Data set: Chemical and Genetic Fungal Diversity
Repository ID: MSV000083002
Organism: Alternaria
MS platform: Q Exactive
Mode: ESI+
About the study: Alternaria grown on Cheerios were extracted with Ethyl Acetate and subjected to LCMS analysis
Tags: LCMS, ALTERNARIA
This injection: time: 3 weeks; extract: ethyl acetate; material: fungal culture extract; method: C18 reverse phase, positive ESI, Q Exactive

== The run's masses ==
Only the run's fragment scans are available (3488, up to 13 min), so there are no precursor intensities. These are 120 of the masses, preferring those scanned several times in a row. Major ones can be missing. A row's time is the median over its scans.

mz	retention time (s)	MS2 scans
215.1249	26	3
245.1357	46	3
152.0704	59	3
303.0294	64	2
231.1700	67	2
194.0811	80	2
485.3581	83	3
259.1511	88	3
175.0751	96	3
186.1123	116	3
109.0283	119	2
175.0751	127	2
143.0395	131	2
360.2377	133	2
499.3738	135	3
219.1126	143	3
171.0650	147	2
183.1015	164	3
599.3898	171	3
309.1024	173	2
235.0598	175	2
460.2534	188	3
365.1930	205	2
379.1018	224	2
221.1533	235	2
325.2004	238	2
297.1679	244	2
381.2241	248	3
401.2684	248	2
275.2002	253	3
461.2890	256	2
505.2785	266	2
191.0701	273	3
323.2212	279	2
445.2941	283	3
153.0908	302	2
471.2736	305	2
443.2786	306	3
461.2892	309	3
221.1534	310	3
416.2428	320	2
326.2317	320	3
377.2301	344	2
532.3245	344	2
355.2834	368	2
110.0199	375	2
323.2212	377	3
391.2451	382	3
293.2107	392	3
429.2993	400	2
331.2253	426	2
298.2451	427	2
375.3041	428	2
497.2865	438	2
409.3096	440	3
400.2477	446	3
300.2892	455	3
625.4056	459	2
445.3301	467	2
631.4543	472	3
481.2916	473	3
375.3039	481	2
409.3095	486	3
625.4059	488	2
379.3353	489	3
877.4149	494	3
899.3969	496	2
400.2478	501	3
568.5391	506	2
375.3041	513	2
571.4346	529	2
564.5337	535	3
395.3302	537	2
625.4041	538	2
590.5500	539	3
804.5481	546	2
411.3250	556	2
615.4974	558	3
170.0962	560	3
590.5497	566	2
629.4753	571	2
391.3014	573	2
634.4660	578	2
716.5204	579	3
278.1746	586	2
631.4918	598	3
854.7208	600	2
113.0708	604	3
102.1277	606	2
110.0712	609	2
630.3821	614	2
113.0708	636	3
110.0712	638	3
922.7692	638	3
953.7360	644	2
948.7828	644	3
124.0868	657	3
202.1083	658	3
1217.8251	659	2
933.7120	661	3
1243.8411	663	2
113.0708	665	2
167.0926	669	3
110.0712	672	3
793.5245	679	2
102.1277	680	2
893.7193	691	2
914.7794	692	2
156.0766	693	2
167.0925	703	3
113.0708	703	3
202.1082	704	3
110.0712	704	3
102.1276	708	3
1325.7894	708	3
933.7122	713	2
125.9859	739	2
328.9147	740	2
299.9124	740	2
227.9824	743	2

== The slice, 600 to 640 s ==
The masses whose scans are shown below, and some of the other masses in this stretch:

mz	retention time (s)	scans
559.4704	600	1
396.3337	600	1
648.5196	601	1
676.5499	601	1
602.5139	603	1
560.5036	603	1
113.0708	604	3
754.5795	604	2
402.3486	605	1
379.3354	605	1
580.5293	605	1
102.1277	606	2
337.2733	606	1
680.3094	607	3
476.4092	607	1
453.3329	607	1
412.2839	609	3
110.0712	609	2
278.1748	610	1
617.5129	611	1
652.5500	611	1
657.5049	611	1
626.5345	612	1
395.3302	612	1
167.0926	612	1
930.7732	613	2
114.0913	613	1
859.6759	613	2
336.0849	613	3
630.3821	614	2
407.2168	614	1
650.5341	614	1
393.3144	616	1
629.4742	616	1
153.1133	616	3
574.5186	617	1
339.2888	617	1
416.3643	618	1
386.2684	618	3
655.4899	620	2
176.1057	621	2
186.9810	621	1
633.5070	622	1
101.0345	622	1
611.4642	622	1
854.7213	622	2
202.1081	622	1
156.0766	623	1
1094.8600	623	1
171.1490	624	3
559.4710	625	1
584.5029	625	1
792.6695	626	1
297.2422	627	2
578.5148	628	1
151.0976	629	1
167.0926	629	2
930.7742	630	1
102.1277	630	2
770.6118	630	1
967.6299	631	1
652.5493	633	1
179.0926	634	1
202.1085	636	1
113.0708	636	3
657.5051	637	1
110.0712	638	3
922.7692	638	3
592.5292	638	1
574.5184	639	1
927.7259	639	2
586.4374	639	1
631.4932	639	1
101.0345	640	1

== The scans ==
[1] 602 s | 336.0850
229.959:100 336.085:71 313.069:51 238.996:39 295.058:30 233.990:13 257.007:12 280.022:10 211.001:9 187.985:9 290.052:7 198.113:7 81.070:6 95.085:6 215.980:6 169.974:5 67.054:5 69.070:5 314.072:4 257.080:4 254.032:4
Small ions: 95.085 C7H11+, 81.070 C6H9+. No confident formula. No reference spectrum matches.

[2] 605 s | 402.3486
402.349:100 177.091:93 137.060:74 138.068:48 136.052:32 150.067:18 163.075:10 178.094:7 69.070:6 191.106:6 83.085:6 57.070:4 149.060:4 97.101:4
Small ions: 137.060 C8H9O2+, 83.085 C6H11+, 69.070 C5H9+. Tentative formulas, best first: C23H49NO2P+, score 0.09. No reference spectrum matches.

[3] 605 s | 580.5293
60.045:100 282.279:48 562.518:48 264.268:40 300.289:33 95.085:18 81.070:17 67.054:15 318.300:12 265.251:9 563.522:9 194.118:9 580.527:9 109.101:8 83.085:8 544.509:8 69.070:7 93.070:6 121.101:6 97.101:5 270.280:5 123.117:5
Tentatively the lipid Cer 36:2;O3 (C36H69NO4, [M+H]+).
Assigned peaks:
60.045: C2H6NO+
67.054: C5H7+
69.070: C5H9+
81.070: C6H9+
83.085: C6H11+
93.070: C7H9+
95.085: C7H11+
97.101: C7H13+
109.101: C8H13+
123.117: C9H15+
194.118: C11H16NO2+
264.268: C18H34N+
282.279: C18H36NO+
300.289: C18H38NO2+
318.300: C18H40NO3+
544.509: C36H66NO2+
562.518: C36H68NO3+
580.527: precursor

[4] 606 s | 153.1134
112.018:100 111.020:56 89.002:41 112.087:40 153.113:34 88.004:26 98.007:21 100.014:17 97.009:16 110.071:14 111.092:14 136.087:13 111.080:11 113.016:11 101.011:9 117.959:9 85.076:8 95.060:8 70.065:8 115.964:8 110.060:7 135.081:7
Composition C7H13N4+; not identified further. Some main peaks are unassigned, so the spectrum may be mixed.

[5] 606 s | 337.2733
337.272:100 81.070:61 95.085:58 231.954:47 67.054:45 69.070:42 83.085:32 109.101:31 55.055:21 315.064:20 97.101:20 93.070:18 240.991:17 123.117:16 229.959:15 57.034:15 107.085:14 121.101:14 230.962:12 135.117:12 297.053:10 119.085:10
Probably MG 18:2, C21H38O4, as [M+H-H2O]+.
Assigned peaks:
55.055: C4H7+
57.034: C3H5O+
67.054: C5H7+
69.070: C5H9+
81.070: C6H9+
83.085: C6H11+
93.070: C7H9+
95.085: C7H11+
97.101: C7H13+
107.085: C8H11+
109.101: C8H13+
119.085: C9H11+
123.117: C9H15+
135.117: C10H15+
337.272: precursor

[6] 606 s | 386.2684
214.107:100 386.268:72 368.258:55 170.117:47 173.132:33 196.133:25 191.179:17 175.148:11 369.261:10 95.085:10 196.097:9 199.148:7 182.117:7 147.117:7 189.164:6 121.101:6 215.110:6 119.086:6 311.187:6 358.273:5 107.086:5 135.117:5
Likely formula C24H35NO3 ([M+H]+, ion C24H36NO3+).
Assigned peaks:
95.085: C7H11+
107.086: C8H11+
119.086: C9H11+
135.117: C10H15+
147.117: C11H15+
170.117: C9H16NO2+
173.132: C13H17+
175.148: C13H19+
182.117: C10H16NO2+
189.164: C14H21+
191.179: C14H23+
196.097: C10H14NO3+
196.133: C11H18NO2+
199.148: C15H19+
358.273: C23H36NO2+
368.258: C24H34NO2+
386.268: precursor

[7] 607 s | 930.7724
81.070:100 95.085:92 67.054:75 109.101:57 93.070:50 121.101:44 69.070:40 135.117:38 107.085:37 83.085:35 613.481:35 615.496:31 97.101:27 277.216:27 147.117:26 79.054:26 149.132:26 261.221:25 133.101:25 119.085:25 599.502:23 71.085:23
Likely formula C57H100O8 ([M+NH4]+, ion C57H104NO8+).
Assigned peaks:
67.054: C5H7+
69.070: C5H9+
71.085: C5H11+
79.054: C6H7+
81.070: C6H9+
83.085: C6H11+
93.070: C7H9+
95.085: C7H11+
97.101: C7H13+
107.085: C8H11+
109.101: C8H13+
119.085: C9H11+
133.101: C10H13+
135.117: C10H15+
147.117: C11H15+
149.132: C11H17+
261.221: C18H29O+
277.216: C18H29O2+
599.502: C39H67O4+
613.481: C39H65O5+
615.496: C39H67O5+

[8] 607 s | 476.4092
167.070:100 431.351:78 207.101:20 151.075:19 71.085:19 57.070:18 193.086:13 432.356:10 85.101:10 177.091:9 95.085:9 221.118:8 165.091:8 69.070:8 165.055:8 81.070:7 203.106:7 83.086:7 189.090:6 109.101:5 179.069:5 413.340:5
Best ion formula, uncertain: C30H54NO3+. This spectrum alone may not be enough to confirm it.
Assigned peaks:
57.070: C4H9+
69.070: C5H9+
71.085: C5H11+
81.070: C6H9+
83.086: C6H11+
85.101: C6H13+
95.085: C7H11+
109.101: C8H13+
151.075: C9H11O2+
165.055: C9H9O3+
165.091: C10H13O2+
167.070: C9H11O3+
177.091: C11H13O2+
179.069: C10H11O3+
189.090: C12H13O2+
193.086: C11H13O3+
203.106: C13H15O2+
207.101: C12H15O3+
221.118: C13H17O3+
431.351: C28H47O3+

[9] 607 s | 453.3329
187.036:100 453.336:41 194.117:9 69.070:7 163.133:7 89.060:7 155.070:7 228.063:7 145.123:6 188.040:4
Best ion formula, uncertain: C28H46NaO3+.
Chance of each structure for C28H46O3 [M+Na]+:
0.16 Cc1cc(O)c(C=O)c2c1OC(C)(CCCC(C)CCCC(C)CCCC(C)C)CC2
0.07 Cc1c(O)cc2c(c1C=O)OC(C)(CCCC(C)CCCC(C)CCCC(C)C)CC2
0.07 CC(=CCC1=C(O)C(C)=C(C)C(=O)C1=O)CCCC(C)CCCC(C)CCCC(C)C
0.06 CC(=O)c1c(O)ccc2c1OC(C)(CCCC(C)CCCC(C)CCCC(C)C)CC2
0.04 CC(=O)c1ccc2c(c1O)CCC(C)(CCCC(C)CCCC(C)CCCC(C)C)O2
0.60 none of these
Assigned peaks:
69.070: C5H9+
145.123: C8H17O2+
155.070: C8H11O3+
163.133: C8H19O3+
187.036: C9H8NaO3+
453.336: precursor

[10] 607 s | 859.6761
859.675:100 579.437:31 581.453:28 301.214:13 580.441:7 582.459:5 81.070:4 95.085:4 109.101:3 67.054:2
Best ion formula, uncertain: C54H92NaO6+.
Assigned peaks:
67.054: C5H7+
81.070: C6H9+
95.085: C7H11+
109.101: C8H13+
301.214: C18H30NaO2+
579.437: C36H60NaO4+
581.453: C36H62NaO4+
859.675: precursor

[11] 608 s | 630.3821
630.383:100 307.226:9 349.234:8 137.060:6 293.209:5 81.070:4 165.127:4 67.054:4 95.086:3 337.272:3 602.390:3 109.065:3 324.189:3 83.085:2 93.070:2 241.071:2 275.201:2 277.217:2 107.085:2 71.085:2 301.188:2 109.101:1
Likely formula C31H53N5O7 ([M+Na]+, ion C31H53N5NaO7+). A better scan would help confirm this.
Chance of each structure for C31H53N5O7 [M+Na]+:
0.09 CCC(C)C1NC(=O)C2CCCN2C(=O)C(C(C)CC)OC(=O)CCNC(=O)C(C)N(C)C(=O)C(C(C)CC)N(C)C1=O
0.08 CCC(C)C1N=C(O)C2CCCN2C(=O)C(CC(C)C)OC(=O)CCN=C(O)C(C)N(C)C(=O)C(C(C)CC)N(C)C1=O
0.04 CCCC1OC(=O)CCNC(=O)C(C)N(C)C(=O)C(C(C)CC)N(C)C(=O)C(C(C)CC)NC(=O)C2C(C)CCN2C1=O (in silico)
0.79 none of these
Assigned peaks:
67.054: C5H7+
71.085: C5H11+
81.070: C6H9+
83.085: C6H11+
93.070: C7H9+
95.086: C7H11+
107.085: C8H11+
109.065: C7H9O+
109.101: C8H13+
137.060: C8H9O2+
165.127: C11H17O+
241.071: C11H13O6+
275.201: C18H27O2+
277.217: C18H29O2+
301.188: C16H26N2NaO2+
307.226: C19H31O3+
324.189: C14H27N3NaO4+
349.234: C19H34NaO4+
630.383: precursor

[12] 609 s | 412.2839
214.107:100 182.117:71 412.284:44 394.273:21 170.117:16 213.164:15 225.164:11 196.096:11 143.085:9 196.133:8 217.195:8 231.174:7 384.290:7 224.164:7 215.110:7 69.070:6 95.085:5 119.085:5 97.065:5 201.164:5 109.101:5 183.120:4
Composition C26H38NO3+; not identified further. Class: Prenol lipids.
Assigned peaks:
69.070: C5H9+
95.085: C7H11+
97.065: C6H9O+
109.101: C8H13+
119.085: C9H11+
143.085: C11H11+
170.117: C9H16NO2+
182.117: C10H16NO2+
196.096: C10H14NO3+
196.133: C11H18NO2+
201.164: C15H21+
213.164: C16H21+
217.195: C16H25+
224.164: C13H22NO2+
225.164: C17H21+
231.174: C16H23O+
384.290: C25H38NO2+
394.273: C26H36NO2+
412.284: precursor

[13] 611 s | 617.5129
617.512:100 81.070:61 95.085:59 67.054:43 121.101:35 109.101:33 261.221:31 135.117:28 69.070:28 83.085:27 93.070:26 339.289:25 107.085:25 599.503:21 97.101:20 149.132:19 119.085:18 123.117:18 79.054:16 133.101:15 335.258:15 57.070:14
Best ion formula, uncertain: C39H69O5+.
Assigned peaks:
57.070: C4H9+
67.054: C5H7+
69.070: C5H9+
79.054: C6H7+
81.070: C6H9+
83.085: C6H11+
93.070: C7H9+
95.085: C7H11+
97.101: C7H13+
107.085: C8H11+
109.101: C8H13+
119.085: C9H11+
123.117: C9H15+
133.101: C10H13+
135.117: C10H15+
149.132: C11H17+
261.221: C18H29O+
335.258: C21H35O3+
339.289: C21H39O3+
599.503: C39H67O4+
617.512: precursor

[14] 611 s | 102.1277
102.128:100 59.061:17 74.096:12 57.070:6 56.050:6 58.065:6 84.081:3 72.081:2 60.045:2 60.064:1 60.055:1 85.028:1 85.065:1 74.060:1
Composition C6H16N+; not identified further.

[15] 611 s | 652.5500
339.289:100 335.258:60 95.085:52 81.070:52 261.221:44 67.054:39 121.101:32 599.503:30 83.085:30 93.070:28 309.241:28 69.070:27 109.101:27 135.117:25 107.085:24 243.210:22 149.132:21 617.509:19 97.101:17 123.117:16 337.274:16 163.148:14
Best ion formula, uncertain: C39H74NO6+.
Assigned peaks:
67.054: C5H7+
69.070: C5H9+
81.070: C6H9+
83.085: C6H11+
93.070: C7H9+
95.085: C7H11+
97.101: C7H13+
107.085: C8H11+
109.101: C8H13+
123.117: C9H15+
135.117: C10H15+
149.132: C11H17+
163.148: C12H19+
243.210: C18H27+
261.221: C18H29O+
309.241: C19H33O3+
335.258: C21H35O3+
337.274: C21H37O3+
339.289: C21H39O3+
599.503: C39H67O4+

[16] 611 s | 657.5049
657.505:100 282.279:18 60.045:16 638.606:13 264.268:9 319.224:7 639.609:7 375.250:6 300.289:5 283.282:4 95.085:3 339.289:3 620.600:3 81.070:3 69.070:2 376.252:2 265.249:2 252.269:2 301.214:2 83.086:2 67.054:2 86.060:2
Best ion formula, uncertain: C39H70NaO6+.

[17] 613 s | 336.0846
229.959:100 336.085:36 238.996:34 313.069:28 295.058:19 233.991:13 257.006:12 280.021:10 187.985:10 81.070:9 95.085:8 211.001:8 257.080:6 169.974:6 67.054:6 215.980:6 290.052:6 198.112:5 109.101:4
Neutral losses: C4H8 to 280.021. Small ions: 95.085 C7H11+, 81.070 C6H9+, 67.054 C5H7+. No confident formula. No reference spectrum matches.

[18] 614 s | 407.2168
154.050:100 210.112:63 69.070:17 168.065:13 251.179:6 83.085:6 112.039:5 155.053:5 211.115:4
Small ions: 168.065 C8H10NO3+, 154.050 C7H8NO3+, 112.039 C5H6NO2+, 83.085 C6H11+, 69.070 C5H9+. Tentative formulas, best first: C21H31N2O6+, score 0.49. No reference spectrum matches.

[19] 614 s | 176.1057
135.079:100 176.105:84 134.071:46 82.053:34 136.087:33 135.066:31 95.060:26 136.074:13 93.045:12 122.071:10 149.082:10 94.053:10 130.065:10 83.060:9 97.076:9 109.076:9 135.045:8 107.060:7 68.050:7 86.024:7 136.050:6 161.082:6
Small ions: 161.082 C8H9N4+, 149.082 C7H9N4+, 136.087 C7H10N3+, 135.066 C6H7N4+, 134.071 C7H8N3+, 130.065 C9H8N+, 122.071 C6H8N3+, 109.076 C6H9N2+, 107.060 C6H7N2+, 68.050 C4H6N+. No confident formula. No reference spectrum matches.

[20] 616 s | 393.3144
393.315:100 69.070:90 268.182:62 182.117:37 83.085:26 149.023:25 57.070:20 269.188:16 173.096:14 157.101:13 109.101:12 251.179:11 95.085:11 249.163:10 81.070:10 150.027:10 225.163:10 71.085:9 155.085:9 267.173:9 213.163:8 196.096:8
[M+H]+ of C28H40O; best candidate, uncertain: Ergosta-4,6,8(14),22-tetraen-3-one, CC(C)C(C)C=CC(C)C1CCC2=C3C=CC4=CC(=O)CCC4(C)C3CCC21C.
Chance of each structure for C28H40O [M+H]+:
0.63 Ergosta-4,6,8(14),22-tetraen-3-one, CC(C)C(C)C=CC(C)C1CCC2=C3C=CC4=CC(=O)CCC4(C)C3CCC21C
0.37 none of these
Assigned peaks:
57.070: C4H9+
69.070: C5H9+
71.085: C5H11+
81.070: C6H9+
83.085: C6H11+
95.085: C7H11+
109.101: C8H13+
155.085: C12H11+
157.101: C12H13+
173.096: C12H13O+
213.163: C16H21+
225.163: C17H21+
249.163: C19H21+
251.179: C19H23+
267.173: C19H23O+
268.182: C19H24O+•
393.315: precursor

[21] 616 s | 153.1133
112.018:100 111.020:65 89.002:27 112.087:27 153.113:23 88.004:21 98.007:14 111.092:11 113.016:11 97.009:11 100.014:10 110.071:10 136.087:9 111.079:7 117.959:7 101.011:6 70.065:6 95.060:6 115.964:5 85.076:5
Composition C7H13N4+; not identified further. A better scan would help confirm this. Some main peaks are unassigned, so the spectrum may be mixed.

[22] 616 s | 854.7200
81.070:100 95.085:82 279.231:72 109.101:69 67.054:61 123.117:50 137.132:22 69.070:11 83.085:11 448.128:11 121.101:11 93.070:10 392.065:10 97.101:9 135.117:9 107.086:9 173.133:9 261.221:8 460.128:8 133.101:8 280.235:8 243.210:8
Likely formula C54H92O6 ([M+NH4]+, ion C54H96NO6+). Class: Glycerolipids. A better scan would help confirm this.
Assigned peaks:
67.054: C5H7+
69.070: C5H9+
81.070: C6H9+
83.085: C6H11+
93.070: C7H9+
95.085: C7H11+
97.101: C7H13+
107.086: C8H11+
109.101: C8H13+
123.117: C9H15+
133.101: C10H13+
135.117: C10H15+
137.132: C10H17+
173.133: C13H17+
243.210: C18H27+
261.221: C18H29O+
279.231: C18H31O2+

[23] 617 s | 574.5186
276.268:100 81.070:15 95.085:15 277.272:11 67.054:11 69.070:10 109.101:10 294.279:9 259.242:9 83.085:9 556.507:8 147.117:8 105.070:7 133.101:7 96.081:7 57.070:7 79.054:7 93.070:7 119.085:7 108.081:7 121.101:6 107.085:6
Probably Cer 37:4;O2, C37H67NO3, as [M+H]+.
Assigned peaks:
57.070: C4H9+
67.054: C5H7+
69.070: C5H9+
79.054: C6H7+
81.070: C6H9+
83.085: C6H11+
93.070: C7H9+
95.085: C7H11+
96.081: C6H10N+
105.070: C8H9+
107.085: C8H11+
108.081: C7H10N+
109.101: C8H13+
119.085: C9H11+
133.101: C10H13+
147.117: C11H15+
259.242: C19H31+
276.268: C19H34N+
294.279: C19H36NO+
556.507: C37H66NO2+

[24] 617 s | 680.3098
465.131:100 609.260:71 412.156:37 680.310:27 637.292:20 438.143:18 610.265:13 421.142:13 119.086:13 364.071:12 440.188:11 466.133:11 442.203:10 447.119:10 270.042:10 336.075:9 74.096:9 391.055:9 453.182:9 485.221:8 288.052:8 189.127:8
Small ions: 119.086 C9H11+, 74.096 C4H12N+. No confident formula. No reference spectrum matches.

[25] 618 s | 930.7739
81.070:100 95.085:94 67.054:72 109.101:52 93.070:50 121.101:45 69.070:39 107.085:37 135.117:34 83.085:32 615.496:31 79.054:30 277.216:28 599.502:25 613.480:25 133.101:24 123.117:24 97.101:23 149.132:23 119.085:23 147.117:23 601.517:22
Likely formula C57H100O8 ([M+NH4]+, ion C57H104NO8+).
Assigned peaks:
67.054: C5H7+
69.070: C5H9+
79.054: C6H7+
81.070: C6H9+
83.085: C6H11+
93.070: C7H9+
95.085: C7H11+
97.101: C7H13+
107.085: C8H11+
109.101: C8H13+
119.085: C9H11+
123.117: C9H15+
133.101: C10H13+
135.117: C10H15+
147.117: C11H15+
149.132: C11H17+
277.216: C18H29O2+
599.502: C39H67O4+
601.517: C39H69O4+
613.480: C39H65O5+
615.496: C39H67O5+

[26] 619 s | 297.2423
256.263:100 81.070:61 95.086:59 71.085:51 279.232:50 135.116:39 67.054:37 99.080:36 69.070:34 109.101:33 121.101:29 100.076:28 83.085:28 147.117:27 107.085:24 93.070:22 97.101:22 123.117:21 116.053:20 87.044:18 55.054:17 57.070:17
Composition C18H33O3+; not identified further.
Assigned peaks:
55.054: C4H7+
57.070: C4H9+
67.054: C5H7+
69.070: C5H9+
71.085: C5H11+
81.070: C6H9+
83.085: C6H11+
87.044: C4H7O2+
93.070: C7H9+
95.086: C7H11+
97.101: C7H13+
99.080: C6H11O+
107.085: C8H11+
109.101: C8H13+
123.117: C9H15+
135.116: C10H15+
147.117: C11H15+
279.232: C18H31O2+

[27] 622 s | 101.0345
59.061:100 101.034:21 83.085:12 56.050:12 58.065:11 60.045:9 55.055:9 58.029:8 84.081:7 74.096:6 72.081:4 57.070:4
Likely formula C3H4N2O2 ([M+H]+, ion C3H5N2O2+).

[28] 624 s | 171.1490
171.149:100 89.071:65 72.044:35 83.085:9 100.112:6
Likely formula C9H18N2O ([M+H]+, ion C9H19N2O+).
Chance of each structure for C9H18N2O [M+H]+:
0.28 3-Cyclohexyl-1,1-dimethylurea, CN(C)C(=O)NC1CCCCC1
0.72 none of these
Assigned peaks:
72.044: C3H6NO+
83.085: C6H11+
89.071: C3H9N2O+
100.112: C6H14N+
171.149: precursor

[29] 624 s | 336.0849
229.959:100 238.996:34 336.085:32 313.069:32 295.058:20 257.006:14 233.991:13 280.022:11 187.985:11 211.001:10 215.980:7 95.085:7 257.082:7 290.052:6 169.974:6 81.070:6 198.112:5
Neutral losses: C4H8 to 280.022. Small ions: 95.085 C7H11+, 81.070 C6H9+. No confident formula. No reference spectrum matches.

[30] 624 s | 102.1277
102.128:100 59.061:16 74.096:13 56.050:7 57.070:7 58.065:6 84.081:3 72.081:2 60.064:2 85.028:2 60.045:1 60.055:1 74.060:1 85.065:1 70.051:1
Composition C6H16N+; not identified further.

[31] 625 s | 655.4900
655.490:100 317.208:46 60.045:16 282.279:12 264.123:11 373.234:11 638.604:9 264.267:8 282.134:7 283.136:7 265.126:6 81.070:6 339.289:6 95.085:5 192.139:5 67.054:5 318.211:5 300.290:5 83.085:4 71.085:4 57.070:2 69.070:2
Composition C39H68NaO6+; not identified further. This ion alone may not settle the call.

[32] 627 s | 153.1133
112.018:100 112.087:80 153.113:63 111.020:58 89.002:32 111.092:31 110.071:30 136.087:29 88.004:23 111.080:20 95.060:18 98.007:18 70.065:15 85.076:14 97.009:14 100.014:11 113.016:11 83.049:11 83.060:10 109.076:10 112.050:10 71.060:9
Composition C7H13N4+; not identified further.

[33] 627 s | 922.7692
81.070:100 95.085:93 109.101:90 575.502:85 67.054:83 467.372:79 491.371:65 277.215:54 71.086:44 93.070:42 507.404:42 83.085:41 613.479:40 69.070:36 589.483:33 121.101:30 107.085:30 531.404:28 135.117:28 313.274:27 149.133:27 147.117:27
Best ion formula, uncertain: C55H104NO9+.
Assigned peaks:
67.054: C5H7+
69.070: C5H9+
71.086: C5H11+
81.070: C6H9+
83.085: C6H11+
93.070: C7H9+
95.085: C7H11+
107.085: C8H11+
109.101: C8H13+
135.117: C10H15+
147.117: C11H15+
149.133: C11H17+
277.215: C18H29O2+
313.274: C19H37O3+
467.372: C28H51O5+
491.371: C30H51O5+
507.404: C31H55O5+
575.502: C37H67O4+
589.483: C37H65O5+

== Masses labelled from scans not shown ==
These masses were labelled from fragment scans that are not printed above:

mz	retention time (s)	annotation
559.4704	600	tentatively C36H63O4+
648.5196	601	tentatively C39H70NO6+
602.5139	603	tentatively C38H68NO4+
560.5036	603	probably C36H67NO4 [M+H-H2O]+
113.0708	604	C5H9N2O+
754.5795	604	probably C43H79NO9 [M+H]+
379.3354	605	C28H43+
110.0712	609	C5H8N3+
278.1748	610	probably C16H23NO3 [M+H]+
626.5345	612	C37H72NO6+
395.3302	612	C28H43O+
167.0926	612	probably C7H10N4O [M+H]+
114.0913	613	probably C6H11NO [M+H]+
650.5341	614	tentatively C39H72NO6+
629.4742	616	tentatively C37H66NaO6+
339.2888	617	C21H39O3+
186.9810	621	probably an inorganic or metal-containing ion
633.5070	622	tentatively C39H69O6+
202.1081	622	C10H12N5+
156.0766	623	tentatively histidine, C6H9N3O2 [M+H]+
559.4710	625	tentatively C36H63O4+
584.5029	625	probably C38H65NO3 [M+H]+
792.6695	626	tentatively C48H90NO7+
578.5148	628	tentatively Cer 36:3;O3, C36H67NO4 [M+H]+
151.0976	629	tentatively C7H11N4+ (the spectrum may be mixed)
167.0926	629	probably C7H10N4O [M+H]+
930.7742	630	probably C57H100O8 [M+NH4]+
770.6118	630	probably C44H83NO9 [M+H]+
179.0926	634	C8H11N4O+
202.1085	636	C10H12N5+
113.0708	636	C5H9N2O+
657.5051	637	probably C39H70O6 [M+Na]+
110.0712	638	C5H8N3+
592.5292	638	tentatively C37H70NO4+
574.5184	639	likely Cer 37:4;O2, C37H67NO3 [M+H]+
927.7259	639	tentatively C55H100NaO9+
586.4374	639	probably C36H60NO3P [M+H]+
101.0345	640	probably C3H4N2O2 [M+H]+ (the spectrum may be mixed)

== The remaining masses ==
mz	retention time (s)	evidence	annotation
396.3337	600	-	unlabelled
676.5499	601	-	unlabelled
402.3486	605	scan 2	unlabelled
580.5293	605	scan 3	tentatively Cer 36:2;O3, C36H69NO4 [M+H]+
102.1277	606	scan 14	probably C6H16N+
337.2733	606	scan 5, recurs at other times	likely MG 18:2, C21H38O4 [M+H-H2O]+ (perhaps background, or a peak's tail)
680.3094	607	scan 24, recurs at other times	unlabelled (perhaps background, or a peak's tail)
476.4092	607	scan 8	tentatively C30H54NO3+
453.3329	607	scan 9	tentatively C28H46NaO3+
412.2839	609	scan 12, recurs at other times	C26H38NO3+ (perhaps background, or a peak's tail)
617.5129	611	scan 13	tentatively C39H69O5+
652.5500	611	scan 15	tentatively C39H74NO6+
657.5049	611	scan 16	tentatively C39H70NaO6+
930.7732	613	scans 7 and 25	probably C57H100O8 [M+NH4]+
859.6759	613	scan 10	tentatively C54H92NaO6+
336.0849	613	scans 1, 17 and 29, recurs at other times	unlabelled (perhaps background, or a peak's tail)
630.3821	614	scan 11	probably C31H53N5O7 [M+Na]+
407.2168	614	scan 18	unlabelled
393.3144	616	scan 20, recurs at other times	tentatively Ergosta-4,6,8(14),22-tetraen-3-one, C28H40O [M+H]+ (perhaps background, or a peak's tail)
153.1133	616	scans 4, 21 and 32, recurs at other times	probably C7H13N4+ (the spectrum may be mixed) (perhaps background, or a peak's tail)
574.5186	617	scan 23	likely Cer 37:4;O2, C37H67NO3 [M+H]+
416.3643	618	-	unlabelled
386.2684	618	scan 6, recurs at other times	probably C24H35NO3 [M+H]+ (perhaps background, or a peak's tail)
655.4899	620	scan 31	probably C39H68NaO6+
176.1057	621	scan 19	unlabelled
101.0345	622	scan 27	probably C3H4N2O2 [M+H]+
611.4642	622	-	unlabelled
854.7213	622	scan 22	probably C54H92O6 [M+NH4]+
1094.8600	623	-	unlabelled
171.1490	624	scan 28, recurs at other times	probably C9H18N2O [M+H]+ (perhaps background, or a peak's tail)
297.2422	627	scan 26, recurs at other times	C18H33O3+ (perhaps background, or a peak's tail)
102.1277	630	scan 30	probably C6H16N+
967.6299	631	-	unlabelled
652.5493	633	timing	probably [M+NH4]+ of the molecule that gives 657.5051 (C39H70O6)
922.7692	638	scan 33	tentatively C55H104NO9+
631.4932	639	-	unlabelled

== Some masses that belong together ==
- At 637 s, 2 masses probably come from one molecule, C39H70O6: 657.5051 [M+Na]+ and 652.5493 [M+NH4]+.